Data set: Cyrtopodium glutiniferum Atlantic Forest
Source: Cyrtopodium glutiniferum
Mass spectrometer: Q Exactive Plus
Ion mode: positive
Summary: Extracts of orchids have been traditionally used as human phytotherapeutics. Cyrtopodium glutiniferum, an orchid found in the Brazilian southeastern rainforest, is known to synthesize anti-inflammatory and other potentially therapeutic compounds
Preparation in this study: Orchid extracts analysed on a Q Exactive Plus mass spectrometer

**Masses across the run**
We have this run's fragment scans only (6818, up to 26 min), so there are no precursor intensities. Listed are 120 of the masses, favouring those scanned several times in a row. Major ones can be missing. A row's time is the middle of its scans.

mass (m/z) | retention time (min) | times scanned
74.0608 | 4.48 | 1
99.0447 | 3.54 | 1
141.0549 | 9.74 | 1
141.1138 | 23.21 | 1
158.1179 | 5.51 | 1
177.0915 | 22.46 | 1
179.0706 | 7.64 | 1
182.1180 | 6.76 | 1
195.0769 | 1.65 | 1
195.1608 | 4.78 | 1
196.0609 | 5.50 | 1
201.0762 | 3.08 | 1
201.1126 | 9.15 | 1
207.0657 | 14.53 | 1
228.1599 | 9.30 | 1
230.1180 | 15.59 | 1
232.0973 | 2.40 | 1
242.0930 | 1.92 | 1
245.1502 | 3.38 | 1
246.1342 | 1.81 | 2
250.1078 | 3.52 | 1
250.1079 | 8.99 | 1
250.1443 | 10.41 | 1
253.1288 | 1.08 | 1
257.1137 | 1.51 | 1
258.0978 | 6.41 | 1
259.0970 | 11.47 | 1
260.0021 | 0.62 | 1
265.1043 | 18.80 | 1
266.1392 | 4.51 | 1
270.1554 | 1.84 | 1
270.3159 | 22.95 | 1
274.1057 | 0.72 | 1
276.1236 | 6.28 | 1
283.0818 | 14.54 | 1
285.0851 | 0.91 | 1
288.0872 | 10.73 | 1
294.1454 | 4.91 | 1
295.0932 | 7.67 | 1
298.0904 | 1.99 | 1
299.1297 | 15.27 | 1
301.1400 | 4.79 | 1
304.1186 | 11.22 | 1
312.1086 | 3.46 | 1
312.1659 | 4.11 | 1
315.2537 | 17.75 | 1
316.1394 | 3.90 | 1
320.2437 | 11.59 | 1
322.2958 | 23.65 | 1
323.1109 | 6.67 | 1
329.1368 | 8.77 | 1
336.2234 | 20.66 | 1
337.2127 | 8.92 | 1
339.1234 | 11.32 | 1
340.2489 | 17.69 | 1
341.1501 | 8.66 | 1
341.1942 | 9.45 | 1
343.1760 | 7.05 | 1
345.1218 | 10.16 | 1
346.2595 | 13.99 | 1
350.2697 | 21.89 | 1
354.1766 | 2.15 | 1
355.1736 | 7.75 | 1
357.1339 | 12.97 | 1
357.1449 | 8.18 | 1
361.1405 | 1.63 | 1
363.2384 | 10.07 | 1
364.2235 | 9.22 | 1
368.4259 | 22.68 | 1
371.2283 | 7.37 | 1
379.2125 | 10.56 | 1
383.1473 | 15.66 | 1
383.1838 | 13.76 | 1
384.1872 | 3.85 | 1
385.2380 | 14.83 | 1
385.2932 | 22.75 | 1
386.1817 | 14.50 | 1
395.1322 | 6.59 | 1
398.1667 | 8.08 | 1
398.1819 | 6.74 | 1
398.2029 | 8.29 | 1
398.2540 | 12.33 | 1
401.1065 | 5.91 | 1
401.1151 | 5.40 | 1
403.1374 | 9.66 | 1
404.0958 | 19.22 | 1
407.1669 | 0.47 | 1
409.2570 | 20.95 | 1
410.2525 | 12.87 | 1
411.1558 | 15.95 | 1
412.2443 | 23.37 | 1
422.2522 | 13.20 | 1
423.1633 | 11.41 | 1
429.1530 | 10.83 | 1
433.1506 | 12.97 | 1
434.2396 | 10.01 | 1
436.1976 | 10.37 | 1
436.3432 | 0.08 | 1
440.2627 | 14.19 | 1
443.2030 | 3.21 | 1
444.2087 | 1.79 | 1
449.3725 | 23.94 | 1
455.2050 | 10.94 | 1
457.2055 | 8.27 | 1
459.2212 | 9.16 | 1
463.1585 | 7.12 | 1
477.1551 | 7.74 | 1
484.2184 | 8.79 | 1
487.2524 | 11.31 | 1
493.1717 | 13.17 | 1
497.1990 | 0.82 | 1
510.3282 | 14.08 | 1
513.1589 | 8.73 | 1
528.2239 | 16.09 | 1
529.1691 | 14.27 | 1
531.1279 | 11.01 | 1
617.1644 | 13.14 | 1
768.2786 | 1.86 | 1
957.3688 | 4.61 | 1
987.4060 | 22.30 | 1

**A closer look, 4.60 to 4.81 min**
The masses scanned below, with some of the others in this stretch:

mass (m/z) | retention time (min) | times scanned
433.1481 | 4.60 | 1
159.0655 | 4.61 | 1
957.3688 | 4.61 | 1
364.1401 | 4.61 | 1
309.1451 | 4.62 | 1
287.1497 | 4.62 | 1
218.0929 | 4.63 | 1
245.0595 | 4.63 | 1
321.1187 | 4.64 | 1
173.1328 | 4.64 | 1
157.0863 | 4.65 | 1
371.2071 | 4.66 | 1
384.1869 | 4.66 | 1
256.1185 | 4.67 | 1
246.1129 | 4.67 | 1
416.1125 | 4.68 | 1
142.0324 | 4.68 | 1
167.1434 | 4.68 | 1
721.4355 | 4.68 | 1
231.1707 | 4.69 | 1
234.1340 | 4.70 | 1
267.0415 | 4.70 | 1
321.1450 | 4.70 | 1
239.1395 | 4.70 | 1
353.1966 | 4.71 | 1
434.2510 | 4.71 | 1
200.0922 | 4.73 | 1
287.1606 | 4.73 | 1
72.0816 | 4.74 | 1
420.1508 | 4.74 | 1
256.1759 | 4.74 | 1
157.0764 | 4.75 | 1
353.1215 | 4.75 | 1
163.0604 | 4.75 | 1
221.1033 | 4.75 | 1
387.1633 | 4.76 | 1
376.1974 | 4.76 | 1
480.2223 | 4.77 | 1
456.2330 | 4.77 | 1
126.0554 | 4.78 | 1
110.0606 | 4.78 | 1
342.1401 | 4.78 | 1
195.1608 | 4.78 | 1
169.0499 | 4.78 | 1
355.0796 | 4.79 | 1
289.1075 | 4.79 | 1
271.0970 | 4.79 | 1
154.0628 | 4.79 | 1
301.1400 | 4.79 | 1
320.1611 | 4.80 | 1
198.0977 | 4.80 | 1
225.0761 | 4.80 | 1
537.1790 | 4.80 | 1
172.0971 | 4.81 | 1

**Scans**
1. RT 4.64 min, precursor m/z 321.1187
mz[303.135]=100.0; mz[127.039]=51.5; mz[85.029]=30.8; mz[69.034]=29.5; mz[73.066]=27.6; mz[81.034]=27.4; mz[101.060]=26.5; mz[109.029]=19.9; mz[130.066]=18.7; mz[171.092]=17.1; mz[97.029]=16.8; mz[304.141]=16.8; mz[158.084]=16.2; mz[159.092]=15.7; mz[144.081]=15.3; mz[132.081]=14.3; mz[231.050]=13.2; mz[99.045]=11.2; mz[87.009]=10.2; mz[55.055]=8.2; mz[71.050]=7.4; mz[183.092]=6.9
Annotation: Best ion formula, uncertain: C13H21O9+. The call may need more than this one scan.
Assigned peaks:
- 55.055 = C4H7+
- 69.034 = C4H5O+
- 71.050 = C4H7O+
- 73.066 = C4H9O+
- 81.034 = C5H5O+
- 85.029 = C4H5O2+
- 87.009 = C3H3O3+
- 97.029 = C5H5O2+
- 99.045 = C5H7O2+
- 101.060 = C5H9O2+
- 109.029 = C6H5O2+
- 127.039 = C6H7O3+

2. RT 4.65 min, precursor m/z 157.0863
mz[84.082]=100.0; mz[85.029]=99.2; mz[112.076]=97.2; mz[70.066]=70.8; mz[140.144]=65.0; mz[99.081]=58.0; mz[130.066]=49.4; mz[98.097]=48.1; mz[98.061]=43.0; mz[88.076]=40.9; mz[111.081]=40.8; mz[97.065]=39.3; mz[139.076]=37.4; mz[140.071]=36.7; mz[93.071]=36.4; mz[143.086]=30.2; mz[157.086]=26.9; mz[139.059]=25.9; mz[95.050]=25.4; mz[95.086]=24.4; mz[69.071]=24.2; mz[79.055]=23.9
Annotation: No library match. Formula: undetermined. Mass differences fit H2O to 139.076, CH2O2 to 111.081, C2H4O2 to 97.065, CH2O2 + H2O to 93.071. Small ions: 112.076 C6H10NO+, 111.081 C7H11O+, 99.081 C6H11O+, 98.061 C5H8NO+, 97.065 C6H9O+, 95.086 C7H11+, 95.050 C6H7O+, 93.071 C7H9+, 88.076 C4H10NO+, 85.029 C4H5O2+, 84.082 C5H10N+, 79.055 C6H7+. Commonly read as 84.082 (lysine or pipecolate immonium), though other structures fit.

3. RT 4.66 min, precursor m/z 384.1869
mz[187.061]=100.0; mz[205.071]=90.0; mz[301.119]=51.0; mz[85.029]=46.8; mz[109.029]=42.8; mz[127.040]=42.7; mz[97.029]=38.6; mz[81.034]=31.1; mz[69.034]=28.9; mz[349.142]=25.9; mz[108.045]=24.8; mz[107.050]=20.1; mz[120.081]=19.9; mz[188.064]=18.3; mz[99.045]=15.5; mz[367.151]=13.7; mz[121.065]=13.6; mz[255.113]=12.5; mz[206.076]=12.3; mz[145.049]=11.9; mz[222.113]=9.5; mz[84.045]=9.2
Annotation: Best ion formula, uncertain: C15H30NO10+.
Assigned peaks:
- 69.034 = C4H5O+
- 81.034 = C5H5O+
- 85.029 = C4H5O2+
- 97.029 = C5H5O2+
- 99.045 = C5H7O2+
- 107.050 = C7H7O+
- 109.029 = C6H5O2+
- 121.065 = C8H9O+
- 127.040 = C6H7O3+
- 145.049 = C6H9O4+
- 187.061 = C8H11O5+
- 205.071 = C8H13O6+
- 222.113 = C12H16NO3+

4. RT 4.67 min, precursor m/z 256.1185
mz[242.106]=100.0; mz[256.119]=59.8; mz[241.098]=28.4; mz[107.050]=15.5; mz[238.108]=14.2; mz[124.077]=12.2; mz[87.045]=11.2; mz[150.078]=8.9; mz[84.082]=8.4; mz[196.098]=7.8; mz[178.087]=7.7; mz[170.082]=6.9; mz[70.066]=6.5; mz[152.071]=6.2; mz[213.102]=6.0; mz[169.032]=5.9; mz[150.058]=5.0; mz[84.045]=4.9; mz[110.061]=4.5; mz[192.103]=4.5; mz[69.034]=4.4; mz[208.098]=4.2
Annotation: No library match. Formula: undetermined. Mass differences fit H2O to 238.108, C5H8O4 to 124.077. Small ions: 170.082 C8H12NO3+, 150.078 C6H8N5+, 124.077 C7H10NO+, 107.050 C7H7O+, 87.045 C4H7O2+, 84.082 C5H10N+, 70.066 C4H8N+.

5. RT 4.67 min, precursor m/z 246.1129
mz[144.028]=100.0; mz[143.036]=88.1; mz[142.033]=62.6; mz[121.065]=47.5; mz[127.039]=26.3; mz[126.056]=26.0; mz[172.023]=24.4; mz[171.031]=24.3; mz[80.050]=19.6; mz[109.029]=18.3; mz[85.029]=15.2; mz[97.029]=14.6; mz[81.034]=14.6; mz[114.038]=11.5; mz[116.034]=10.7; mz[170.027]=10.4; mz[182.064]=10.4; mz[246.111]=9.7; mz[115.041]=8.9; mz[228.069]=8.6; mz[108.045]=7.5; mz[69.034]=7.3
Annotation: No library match. Formula: undetermined. Small ions: 127.039 C6H7O3+, 126.056 C6H8NO2+, 121.065 C8H9O+, 109.029 C6H5O2+, 108.045 C6H6NO+, 97.029 C5H5O2+, 85.029 C4H5O2+, 81.034 C5H5O+, 80.050 C5H6N+.

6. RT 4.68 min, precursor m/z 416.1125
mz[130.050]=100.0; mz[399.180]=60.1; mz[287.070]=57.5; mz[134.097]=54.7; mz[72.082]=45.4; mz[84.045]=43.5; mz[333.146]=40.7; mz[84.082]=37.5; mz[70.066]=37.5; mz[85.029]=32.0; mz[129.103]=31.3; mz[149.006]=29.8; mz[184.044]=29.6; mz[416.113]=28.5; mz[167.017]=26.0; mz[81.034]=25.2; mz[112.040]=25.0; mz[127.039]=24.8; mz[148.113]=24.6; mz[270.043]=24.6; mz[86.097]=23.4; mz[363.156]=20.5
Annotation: [M+H]+ of C16H21N3O8S; a weak lead is Glut-bsq conjugate, NC(CCC(=O)NC(CSc1cc(O)ccc1O)C(=O)NCC(=O)O)C(=O)O or something close to it. Class: Carboxylic acids and derivatives.
Structure candidates for C16H21N3O8S [M+H]+, most likely first:
- 37% Glut-bsq conjugate, NC(CCC(=O)NC(CSc1cc(O)ccc1O)C(=O)NCC(=O)O)C(=O)O
- 4% NC(CCC(=O)NC(CSc1ccc(O)c(O)c1)C(=O)NCC(=O)O)C(=O)O (in silico)
- 59% none of these
Assigned peaks:
- 70.066 = C4H8N+
- 72.082 = C4H10N+
- 81.034 = C5H5O+
- 84.045 = C4H6NO+
- 84.082 = C5H10N+
- 85.029 = C4H5O2+
- 86.097 = C5H12N+
- 112.040 = C5H6NO2+
- 127.039 = C6H7O3+
- 129.103 = C6H13N2O+
- 130.050 = C5H8NO3+
- 134.097 = C9H12N+
- 148.113 = C10H14N+
- 149.006 = C8H5OS+
- 167.017 = C8H7O2S+
- 184.044 = C8H10NO2S+
- 287.070 = C11H15N2O5S+
- 416.113 = precursor

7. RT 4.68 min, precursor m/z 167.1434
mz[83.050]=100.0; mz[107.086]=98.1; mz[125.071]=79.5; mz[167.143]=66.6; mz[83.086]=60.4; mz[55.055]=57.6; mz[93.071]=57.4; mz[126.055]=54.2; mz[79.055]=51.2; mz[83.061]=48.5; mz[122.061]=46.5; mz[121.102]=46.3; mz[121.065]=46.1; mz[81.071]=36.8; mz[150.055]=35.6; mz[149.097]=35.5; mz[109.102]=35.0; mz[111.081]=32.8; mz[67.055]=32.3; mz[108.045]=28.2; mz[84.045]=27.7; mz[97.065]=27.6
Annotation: C11H19O+; most likely C11H18O as [M+H]+. No structure assigned.
Assigned peaks:
- 55.055 = C4H7+
- 67.055 = C5H7+
- 79.055 = C6H7+ (C5H12O lost)
- 81.071 = C6H9+ (C5H10O lost)
- 83.050 = C5H7O+ (C6H12 lost)
- 83.086 = C6H11+ (C5H8O lost)
- 93.071 = C7H9+ (C4H10O lost)
- 97.065 = C6H9O+ (C5H10 lost)
- 107.086 = C8H11+ (C3H8O lost)
- 109.102 = C8H13+ (C3H6O lost)
- 111.081 = C7H11O+ (C4H8 lost)
- 121.102 = C9H13+ (C2H6O lost)
- 167.143 = precursor

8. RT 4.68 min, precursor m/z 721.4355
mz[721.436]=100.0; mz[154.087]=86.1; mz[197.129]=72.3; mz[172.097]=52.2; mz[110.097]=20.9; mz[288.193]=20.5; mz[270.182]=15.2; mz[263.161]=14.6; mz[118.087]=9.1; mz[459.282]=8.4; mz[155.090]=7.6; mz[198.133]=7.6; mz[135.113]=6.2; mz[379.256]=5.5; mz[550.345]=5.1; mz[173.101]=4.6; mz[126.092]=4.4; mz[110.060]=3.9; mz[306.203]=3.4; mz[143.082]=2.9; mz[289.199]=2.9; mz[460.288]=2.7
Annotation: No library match. Formula: undetermined. Small ions: 172.097 C8H14NO3+, 154.087 C8H12NO2+, 135.113 C5H15N2O2+, 126.092 C7H12NO+, 118.087 C5H12NO2+, 110.097 C7H12N+.

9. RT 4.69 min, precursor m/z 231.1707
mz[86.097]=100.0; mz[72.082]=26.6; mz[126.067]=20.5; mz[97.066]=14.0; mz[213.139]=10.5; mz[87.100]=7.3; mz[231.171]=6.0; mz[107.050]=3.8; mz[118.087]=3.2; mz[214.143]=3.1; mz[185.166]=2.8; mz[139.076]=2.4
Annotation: [M+H]+ of C11H22N2O3; a weak lead is ValylIsoleucine, CCC(C)C(NC(=O)C(N)C(C)C)C(=O)O or something close to it.
Assigned peaks:
- 72.082 = C4H10N+
- 86.097 = C5H12N+
- 97.066 = C6H9O+
- 231.171 = precursor

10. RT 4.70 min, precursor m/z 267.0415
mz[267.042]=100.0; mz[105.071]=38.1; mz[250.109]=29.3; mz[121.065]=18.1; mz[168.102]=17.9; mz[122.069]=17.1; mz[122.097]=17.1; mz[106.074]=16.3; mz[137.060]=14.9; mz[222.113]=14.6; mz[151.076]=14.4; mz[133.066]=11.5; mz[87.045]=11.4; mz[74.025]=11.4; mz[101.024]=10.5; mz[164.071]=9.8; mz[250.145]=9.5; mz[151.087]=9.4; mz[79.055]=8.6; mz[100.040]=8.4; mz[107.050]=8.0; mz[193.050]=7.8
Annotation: C9H12N2NaO4S+; most likely C9H12N2O4S as [M+Na]+. No structure assigned. Class: Carboxylic acids and derivatives. This ion alone may not settle the call.
Assigned peaks:
- 74.025 = C2H4NO2+
- 79.055 = C6H7+
- 87.045 = C4H7O2+
- 100.040 = C4H6NO2+
- 101.024 = C4H5O3+
- 105.071 = C8H9+
- 107.050 = C7H7O+
- 121.065 = C8H9O+
- 122.097 = C8H12N+
- 133.066 = C9H9O+
- 137.060 = C8H9O2+
- 151.087 = C8H11N2O+
- 164.071 = C9H10NO2+
- 267.042 = precursor

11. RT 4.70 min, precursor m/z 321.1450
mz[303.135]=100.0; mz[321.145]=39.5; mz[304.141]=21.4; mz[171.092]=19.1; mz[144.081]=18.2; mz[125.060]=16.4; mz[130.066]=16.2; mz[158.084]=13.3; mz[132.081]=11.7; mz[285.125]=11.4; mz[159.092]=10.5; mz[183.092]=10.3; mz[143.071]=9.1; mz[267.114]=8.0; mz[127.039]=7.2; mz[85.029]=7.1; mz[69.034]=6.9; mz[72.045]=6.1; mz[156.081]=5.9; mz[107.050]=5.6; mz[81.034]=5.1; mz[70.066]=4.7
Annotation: Best ion formula, uncertain: C16H21N2O5+. A better scan would help confirm this.
Assigned peaks:
- 69.034 = C4H5O+
- 70.066 = C4H8N+
- 72.045 = C3H6NO+
- 81.034 = C5H5O+
- 85.029 = C4H5O2+
- 107.050 = C7H7O+
- 125.060 = C7H9O2+
- 127.039 = C6H7O3+
- 130.066 = C9H8N+
- 132.081 = C9H10N+
- 143.071 = C7H11O3+
- 144.081 = C10H10N+
- 156.081 = C11H10N+
- 158.084 = C10H10N2+•
- 159.092 = C10H11N2+
- 171.092 = C11H11N2+
- 183.092 = C12H11N2+
- 267.114 = C16H15N2O2+ (3 H2O lost)
- 285.125 = C16H17N2O3+ (2 H2O lost)
- 303.135 = C16H19N2O4+ (H2O lost)
- 321.145 = precursor

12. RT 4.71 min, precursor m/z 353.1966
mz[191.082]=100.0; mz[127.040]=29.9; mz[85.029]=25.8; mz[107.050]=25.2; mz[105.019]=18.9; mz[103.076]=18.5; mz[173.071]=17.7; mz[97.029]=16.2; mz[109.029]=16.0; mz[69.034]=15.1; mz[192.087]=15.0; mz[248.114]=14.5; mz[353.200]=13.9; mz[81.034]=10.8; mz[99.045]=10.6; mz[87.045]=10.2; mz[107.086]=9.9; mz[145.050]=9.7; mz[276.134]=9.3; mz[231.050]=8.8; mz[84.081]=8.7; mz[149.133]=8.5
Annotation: Ion formula C19H29O6+; adduct and structure open. This ion alone may not settle the call.
Assigned peaks:
- 69.034 = C4H5O+
- 81.034 = C5H5O+
- 85.029 = C4H5O2+
- 87.045 = C4H7O2+
- 97.029 = C5H5O2+
- 99.045 = C5H7O2+
- 103.076 = C5H11O2+
- 105.019 = C3H5O4+
- 107.050 = C7H7O+
- 107.086 = C8H11+
- 109.029 = C6H5O2+
- 127.040 = C6H7O3+
- 145.050 = C6H9O4+
- 149.133 = C11H17+
- 353.200 = precursor

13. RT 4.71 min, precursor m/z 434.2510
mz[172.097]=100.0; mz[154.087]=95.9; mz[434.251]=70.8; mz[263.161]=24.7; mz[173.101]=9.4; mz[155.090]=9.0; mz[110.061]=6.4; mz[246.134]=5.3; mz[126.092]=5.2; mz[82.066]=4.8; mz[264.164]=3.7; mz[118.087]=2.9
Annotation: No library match. Formula: undetermined. Small ions: 154.087 C8H12NO2+, 126.092 C7H12NO+, 110.061 C6H8NO+.

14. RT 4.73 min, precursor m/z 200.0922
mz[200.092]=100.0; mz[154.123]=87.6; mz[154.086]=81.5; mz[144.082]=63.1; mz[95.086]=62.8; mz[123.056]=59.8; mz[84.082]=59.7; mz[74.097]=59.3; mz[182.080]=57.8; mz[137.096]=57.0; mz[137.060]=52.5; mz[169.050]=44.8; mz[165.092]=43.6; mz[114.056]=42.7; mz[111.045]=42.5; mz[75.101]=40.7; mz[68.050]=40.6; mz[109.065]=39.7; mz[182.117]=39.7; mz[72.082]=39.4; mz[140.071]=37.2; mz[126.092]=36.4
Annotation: Ion formula C9H14NO4+; adduct and structure open.
Assigned peaks:
- 68.050 = C4H6N+
- 72.082 = C4H10N+
- 84.082 = C5H10N+
- 95.086 = C7H11+
- 109.065 = C7H9O+ (C2H5NO3 lost)
- 111.045 = C6H7O2+ (C3H7NO2 lost)
- 114.056 = C5H8NO2+ (C4H6O2 lost)
- 126.092 = C7H12NO+ (C2H2O3 lost)
- 137.060 = C8H9O2+ (CH5NO2 lost)
- 140.071 = C7H10NO2+ (C2H4O2 lost)
- 154.086 = C8H12NO2+ (CH2O2 lost)
- 169.050 = C8H9O4+ (CH5N lost)
- 200.092 = precursor

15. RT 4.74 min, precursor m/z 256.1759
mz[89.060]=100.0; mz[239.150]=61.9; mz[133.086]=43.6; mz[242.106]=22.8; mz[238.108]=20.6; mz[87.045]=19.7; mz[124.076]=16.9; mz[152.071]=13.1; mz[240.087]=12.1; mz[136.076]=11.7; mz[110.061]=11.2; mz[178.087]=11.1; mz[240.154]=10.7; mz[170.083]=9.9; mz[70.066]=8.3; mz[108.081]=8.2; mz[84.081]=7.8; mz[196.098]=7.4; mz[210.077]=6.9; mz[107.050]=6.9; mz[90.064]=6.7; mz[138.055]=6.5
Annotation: Best ion formula, uncertain: C10H26NO6+.
Assigned peaks:
- 70.066 = C4H8N+
- 84.081 = C5H10N+
- 87.045 = C4H7O2+
- 89.060 = C4H9O2+
- 107.050 = C7H7O+
- 108.081 = C7H10N+
- 110.061 = C6H8NO+
- 124.076 = C7H10NO+
- 133.086 = C6H13O3+
- 136.076 = C8H10NO+
- 239.150 = C10H23O6+ (NH3 lost)

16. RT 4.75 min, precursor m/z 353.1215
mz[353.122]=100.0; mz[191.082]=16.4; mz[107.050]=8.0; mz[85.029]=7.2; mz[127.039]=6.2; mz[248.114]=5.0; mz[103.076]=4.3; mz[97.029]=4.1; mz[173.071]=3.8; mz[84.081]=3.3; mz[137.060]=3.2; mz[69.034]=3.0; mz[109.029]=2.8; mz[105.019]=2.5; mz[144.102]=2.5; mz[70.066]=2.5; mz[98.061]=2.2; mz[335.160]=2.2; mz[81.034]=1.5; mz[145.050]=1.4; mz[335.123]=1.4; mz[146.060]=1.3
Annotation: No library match. Formula: undetermined. Small ions: 145.050 C6H9O4+, 144.102 C7H14NO2+, 137.060 C8H9O2+, 127.039 C6H7O3+, 109.029 C6H5O2+, 107.050 C7H7O+, 105.019 C3H5O4+, 103.076 C5H11O2+, 98.061 C5H8NO+, 97.029 C5H5O2+, 85.029 C4H5O2+, 84.081 C5H10N+, 81.034 C5H5O+, 70.066 C4H8N+, 69.034 C4H5O+. Commonly read as 84.081 (lysine or pipecolate immonium), though other structures fit.

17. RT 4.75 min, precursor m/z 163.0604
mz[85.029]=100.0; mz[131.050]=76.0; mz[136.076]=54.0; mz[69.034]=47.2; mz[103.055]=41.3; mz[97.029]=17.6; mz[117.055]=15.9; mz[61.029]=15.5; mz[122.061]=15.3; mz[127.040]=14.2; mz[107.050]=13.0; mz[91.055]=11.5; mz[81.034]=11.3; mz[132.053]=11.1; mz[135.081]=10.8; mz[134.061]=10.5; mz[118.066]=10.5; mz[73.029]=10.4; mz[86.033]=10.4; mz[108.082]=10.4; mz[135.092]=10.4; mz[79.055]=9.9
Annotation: Ion formula C6H11O5+; adduct and structure open.

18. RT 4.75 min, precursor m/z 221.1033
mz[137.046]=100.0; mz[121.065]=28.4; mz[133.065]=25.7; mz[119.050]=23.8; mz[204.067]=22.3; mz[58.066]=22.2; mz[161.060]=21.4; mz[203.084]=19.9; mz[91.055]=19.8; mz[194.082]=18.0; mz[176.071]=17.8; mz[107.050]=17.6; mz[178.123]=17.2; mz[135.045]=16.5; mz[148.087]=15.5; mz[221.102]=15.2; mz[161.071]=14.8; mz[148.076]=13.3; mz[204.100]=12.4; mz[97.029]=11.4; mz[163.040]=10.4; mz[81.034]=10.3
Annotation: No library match. Ranked ion formulas (unconfirmed): C10H13N4O2+, score 0.08. Small ions: 137.046 C5H5N4O+.

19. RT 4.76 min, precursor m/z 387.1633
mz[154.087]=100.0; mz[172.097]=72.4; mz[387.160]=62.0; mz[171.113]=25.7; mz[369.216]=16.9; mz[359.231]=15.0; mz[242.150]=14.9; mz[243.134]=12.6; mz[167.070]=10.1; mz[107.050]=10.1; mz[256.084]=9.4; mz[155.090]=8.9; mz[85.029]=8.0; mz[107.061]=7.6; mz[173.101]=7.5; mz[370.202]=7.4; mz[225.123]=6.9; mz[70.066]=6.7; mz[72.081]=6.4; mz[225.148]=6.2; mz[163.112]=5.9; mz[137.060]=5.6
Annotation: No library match. Ranked ion formulas (unconfirmed): C14H23N6O7+, score 0.11. Small ions: 172.097 C8H14NO3+, 171.113 C8H15N2O2+, 163.112 C11H15O+, 154.087 C8H12NO2+, 107.061 C6H7N2+, 107.050 C7H7O+, 85.029 C4H5O2+, 72.081 C4H10N+, 70.066 C4H8N+.

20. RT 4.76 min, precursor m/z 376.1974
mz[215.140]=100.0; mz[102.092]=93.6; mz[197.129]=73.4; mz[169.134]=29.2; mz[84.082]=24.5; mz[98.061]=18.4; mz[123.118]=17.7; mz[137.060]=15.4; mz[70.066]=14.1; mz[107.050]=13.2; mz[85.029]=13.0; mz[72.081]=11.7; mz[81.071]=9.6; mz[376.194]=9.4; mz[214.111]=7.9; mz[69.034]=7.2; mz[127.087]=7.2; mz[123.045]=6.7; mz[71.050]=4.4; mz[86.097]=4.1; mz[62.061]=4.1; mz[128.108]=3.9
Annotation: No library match. Formula: undetermined. Small ions: 169.134 C9H17N2O+, 137.060 C8H9O2+, 127.087 C6H11N2O+, 123.118 C9H15+, 123.045 C7H7O2+, 107.050 C7H7O+, 102.092 C5H12NO+, 98.061 C5H8NO+, 85.029 C4H5O2+, 84.082 C5H10N+, 81.071 C6H9+, 72.081 C4H10N+, 69.034 C4H5O+. Commonly read as 84.082 (lysine or pipecolate immonium), though other structures fit.

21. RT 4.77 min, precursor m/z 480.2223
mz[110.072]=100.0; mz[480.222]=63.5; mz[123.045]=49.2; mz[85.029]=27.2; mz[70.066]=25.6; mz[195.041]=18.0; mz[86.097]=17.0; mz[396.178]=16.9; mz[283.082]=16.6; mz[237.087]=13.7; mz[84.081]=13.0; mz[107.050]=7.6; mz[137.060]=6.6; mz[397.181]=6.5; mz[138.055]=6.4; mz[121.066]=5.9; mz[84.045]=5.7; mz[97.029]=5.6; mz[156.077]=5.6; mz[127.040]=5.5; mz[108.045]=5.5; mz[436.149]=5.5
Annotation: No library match. Formula: undetermined. Small ions: 156.077 C6H10N3O2+, 127.040 C6H7O3+, 123.045 C7H7O2+, 121.066 C8H9O+, 110.072 C5H8N3+, 108.045 C6H6NO+, 107.050 C7H7O+, 97.029 C5H5O2+, 86.097 C5H12N+, 85.029 C4H5O2+, 84.081 C5H10N+, 84.045 C4H6NO+. Commonly read as 110.072 (histidine immonium), 86.097 (leucine or isoleucine immonium), though other structures fit.

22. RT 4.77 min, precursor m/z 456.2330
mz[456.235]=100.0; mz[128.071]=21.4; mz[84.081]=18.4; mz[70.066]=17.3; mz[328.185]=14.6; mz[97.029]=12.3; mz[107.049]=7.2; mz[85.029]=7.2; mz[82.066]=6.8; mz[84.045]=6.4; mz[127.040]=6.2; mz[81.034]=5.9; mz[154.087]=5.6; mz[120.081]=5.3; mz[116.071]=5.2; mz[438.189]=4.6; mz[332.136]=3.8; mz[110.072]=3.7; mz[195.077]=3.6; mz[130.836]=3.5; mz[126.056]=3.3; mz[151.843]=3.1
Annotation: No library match. Formula: undetermined. Small ions: 128.071 C6H10NO2+, 126.056 C6H8NO2+, 116.071 C5H10NO2+, 110.072 C5H8N3+, 107.049 C7H7O+, 97.029 C5H5O2+, 85.029 C4H5O2+, 84.081 C5H10N+, 84.045 C4H6NO+, 82.066 C5H8N+, 81.034 C5H5O+, 70.066 C4H8N+. Commonly read as 110.072 (histidine immonium), 84.081 (lysine or pipecolate immonium), 84.045 (glutamate or glutamine fragment), though other structures fit.

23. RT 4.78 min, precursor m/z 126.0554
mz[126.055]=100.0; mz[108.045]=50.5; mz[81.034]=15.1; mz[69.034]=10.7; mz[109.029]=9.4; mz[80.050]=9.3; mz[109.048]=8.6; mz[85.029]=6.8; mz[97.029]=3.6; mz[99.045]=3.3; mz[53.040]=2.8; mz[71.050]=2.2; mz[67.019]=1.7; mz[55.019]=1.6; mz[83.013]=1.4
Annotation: Ion formula C6H8NO2+; adduct and structure open.
Assigned peaks:
- 53.040 = C4H5+ (C2H3NO2 lost)
- 69.034 = C4H5O+ (C2H3NO lost)
- 71.050 = C4H7O+ (C2HNO lost)
- 80.050 = C5H6N+ (CH2O2 lost)
- 81.034 = C5H5O+ (CH3NO lost)
- 85.029 = C4H5O2+ (C2H3N lost)
- 97.029 = C5H5O2+ (CH3N lost)
- 99.045 = C5H7O2+ (HCN lost)
- 108.045 = C6H6NO+ (H2O lost)
- 109.029 = C6H5O2+ (NH3 lost)
- 126.055 = precursor

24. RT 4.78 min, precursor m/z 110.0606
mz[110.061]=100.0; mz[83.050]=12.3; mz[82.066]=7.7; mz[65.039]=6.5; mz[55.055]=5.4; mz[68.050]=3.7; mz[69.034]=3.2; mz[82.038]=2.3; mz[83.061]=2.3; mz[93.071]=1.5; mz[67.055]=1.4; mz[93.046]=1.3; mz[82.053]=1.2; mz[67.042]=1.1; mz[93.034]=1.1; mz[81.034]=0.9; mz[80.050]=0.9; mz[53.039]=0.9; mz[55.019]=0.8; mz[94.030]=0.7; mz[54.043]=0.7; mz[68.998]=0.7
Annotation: Ion formula C6H8NO+; adduct and structure open.
Assigned peaks:
- 53.039 = C4H5+ (C2H3NO lost)
- 55.019 = C3H3O+ (C3H5N lost)
- 55.055 = C4H7+ (C2HNO lost)
- 65.039 = C5H5+ (CH3NO lost)
- 67.055 = C5H7+ (HNCO lost)
- 68.050 = C4H6N+ (C2H2O lost)
- 69.034 = C4H5O+ (C2H3N lost)
- 80.050 = C5H6N+ (CH2O lost)
- 81.034 = C5H5O+ (CH3N lost)
- 82.066 = C5H8N+ (CO lost)
- 83.050 = C5H7O+ (HCN lost)
- 93.034 = C6H5O+ (NH3 lost)
- 94.030 = C5H4NO+ (CH4 lost)
- 110.061 = precursor

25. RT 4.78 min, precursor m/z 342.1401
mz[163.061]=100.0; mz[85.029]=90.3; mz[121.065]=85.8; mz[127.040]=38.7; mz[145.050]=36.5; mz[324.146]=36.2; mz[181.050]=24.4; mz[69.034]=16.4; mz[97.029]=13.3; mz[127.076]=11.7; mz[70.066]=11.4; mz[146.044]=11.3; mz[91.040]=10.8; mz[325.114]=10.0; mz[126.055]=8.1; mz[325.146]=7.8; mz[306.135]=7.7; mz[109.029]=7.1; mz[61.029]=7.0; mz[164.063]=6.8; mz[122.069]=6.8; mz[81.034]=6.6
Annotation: Best ion formula, uncertain: C12H24NO10+.
Assigned peaks:
- 61.029 = C2H5O2+
- 69.034 = C4H5O+
- 81.034 = C5H5O+
- 85.029 = C4H5O2+
- 91.040 = C3H7O3+
- 97.029 = C5H5O2+
- 109.029 = C6H5O2+
- 121.065 = C8H9O+
- 127.040 = C6H7O3+
- 127.076 = C7H11O2+
- 145.050 = C6H9O4+
- 163.061 = C6H11O5+
- 181.050 = C9H9O4+

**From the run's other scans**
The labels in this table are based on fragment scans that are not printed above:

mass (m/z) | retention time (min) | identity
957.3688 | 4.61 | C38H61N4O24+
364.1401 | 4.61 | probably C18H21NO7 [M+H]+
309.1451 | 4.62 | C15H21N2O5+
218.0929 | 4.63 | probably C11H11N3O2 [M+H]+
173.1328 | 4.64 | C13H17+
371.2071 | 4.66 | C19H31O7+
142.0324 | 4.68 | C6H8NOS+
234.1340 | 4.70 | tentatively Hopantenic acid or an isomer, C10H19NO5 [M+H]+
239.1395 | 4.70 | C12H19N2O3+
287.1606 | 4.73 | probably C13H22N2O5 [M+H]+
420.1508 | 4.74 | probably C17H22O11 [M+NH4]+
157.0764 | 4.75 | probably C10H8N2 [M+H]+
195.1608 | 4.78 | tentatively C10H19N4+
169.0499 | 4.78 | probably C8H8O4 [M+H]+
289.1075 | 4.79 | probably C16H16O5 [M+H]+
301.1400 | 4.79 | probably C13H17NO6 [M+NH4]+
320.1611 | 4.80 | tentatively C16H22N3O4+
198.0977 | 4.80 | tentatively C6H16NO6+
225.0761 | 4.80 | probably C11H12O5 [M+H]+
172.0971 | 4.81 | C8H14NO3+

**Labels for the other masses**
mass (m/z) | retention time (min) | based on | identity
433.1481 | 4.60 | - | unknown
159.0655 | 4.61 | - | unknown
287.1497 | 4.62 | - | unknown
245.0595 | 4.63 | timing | probably [M+H]+ of the molecule that gives 267.0415 (C9H12N2O4S)
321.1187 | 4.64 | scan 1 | tentatively C13H21O9+
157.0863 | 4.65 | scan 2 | unknown
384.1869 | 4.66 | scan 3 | tentatively C15H30NO10+
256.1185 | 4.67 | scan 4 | unknown
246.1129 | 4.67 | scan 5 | unknown
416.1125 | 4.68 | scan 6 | tentatively Glut-bsq conjugate or an isomer, C16H21N3O8S [M+H]+
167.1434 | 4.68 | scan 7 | probably C11H18O [M+H]+
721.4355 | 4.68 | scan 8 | unknown
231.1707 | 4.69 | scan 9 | tentatively ValylIsoleucine or an isomer, C11H22N2O3 [M+H]+
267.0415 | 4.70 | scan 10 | probably C9H12N2O4S [M+Na]+
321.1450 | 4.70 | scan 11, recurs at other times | tentatively C16H21N2O5+ (perhaps background, or a peak's tail)
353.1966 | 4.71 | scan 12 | probably C19H29O6+
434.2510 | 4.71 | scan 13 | unknown
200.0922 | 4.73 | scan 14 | C9H14NO4+
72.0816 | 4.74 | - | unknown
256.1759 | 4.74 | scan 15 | tentatively C10H26NO6+
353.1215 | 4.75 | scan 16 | unknown
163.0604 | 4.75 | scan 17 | probably C6H11O5+
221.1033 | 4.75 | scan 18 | unknown
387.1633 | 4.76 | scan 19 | unknown
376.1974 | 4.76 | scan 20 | unknown
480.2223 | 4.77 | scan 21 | unknown
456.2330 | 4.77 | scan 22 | unknown
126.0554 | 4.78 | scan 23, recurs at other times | C6H8NO2+ (perhaps background, or a peak's tail)
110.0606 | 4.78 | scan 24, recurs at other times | C6H8NO+ (perhaps background, or a peak's tail)
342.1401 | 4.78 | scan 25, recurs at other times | tentatively C12H24NO10+ (perhaps background, or a peak's tail)
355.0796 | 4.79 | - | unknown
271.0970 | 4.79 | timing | probably [M+H-H2O]+ of the molecule that gives 289.1075 (C16H16O5)
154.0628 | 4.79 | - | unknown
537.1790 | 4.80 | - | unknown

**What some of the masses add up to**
- At 4.70 min, 2 masses probably come from one molecule, C9H12N2O4S: 267.0415 [M+Na]+ and 245.0595 [M+H]+.
- At 4.79 min, 2 masses probably come from one molecule, C16H16O5: 289.1075 [M+H]+ and 271.0970 [M+H-H2O]+.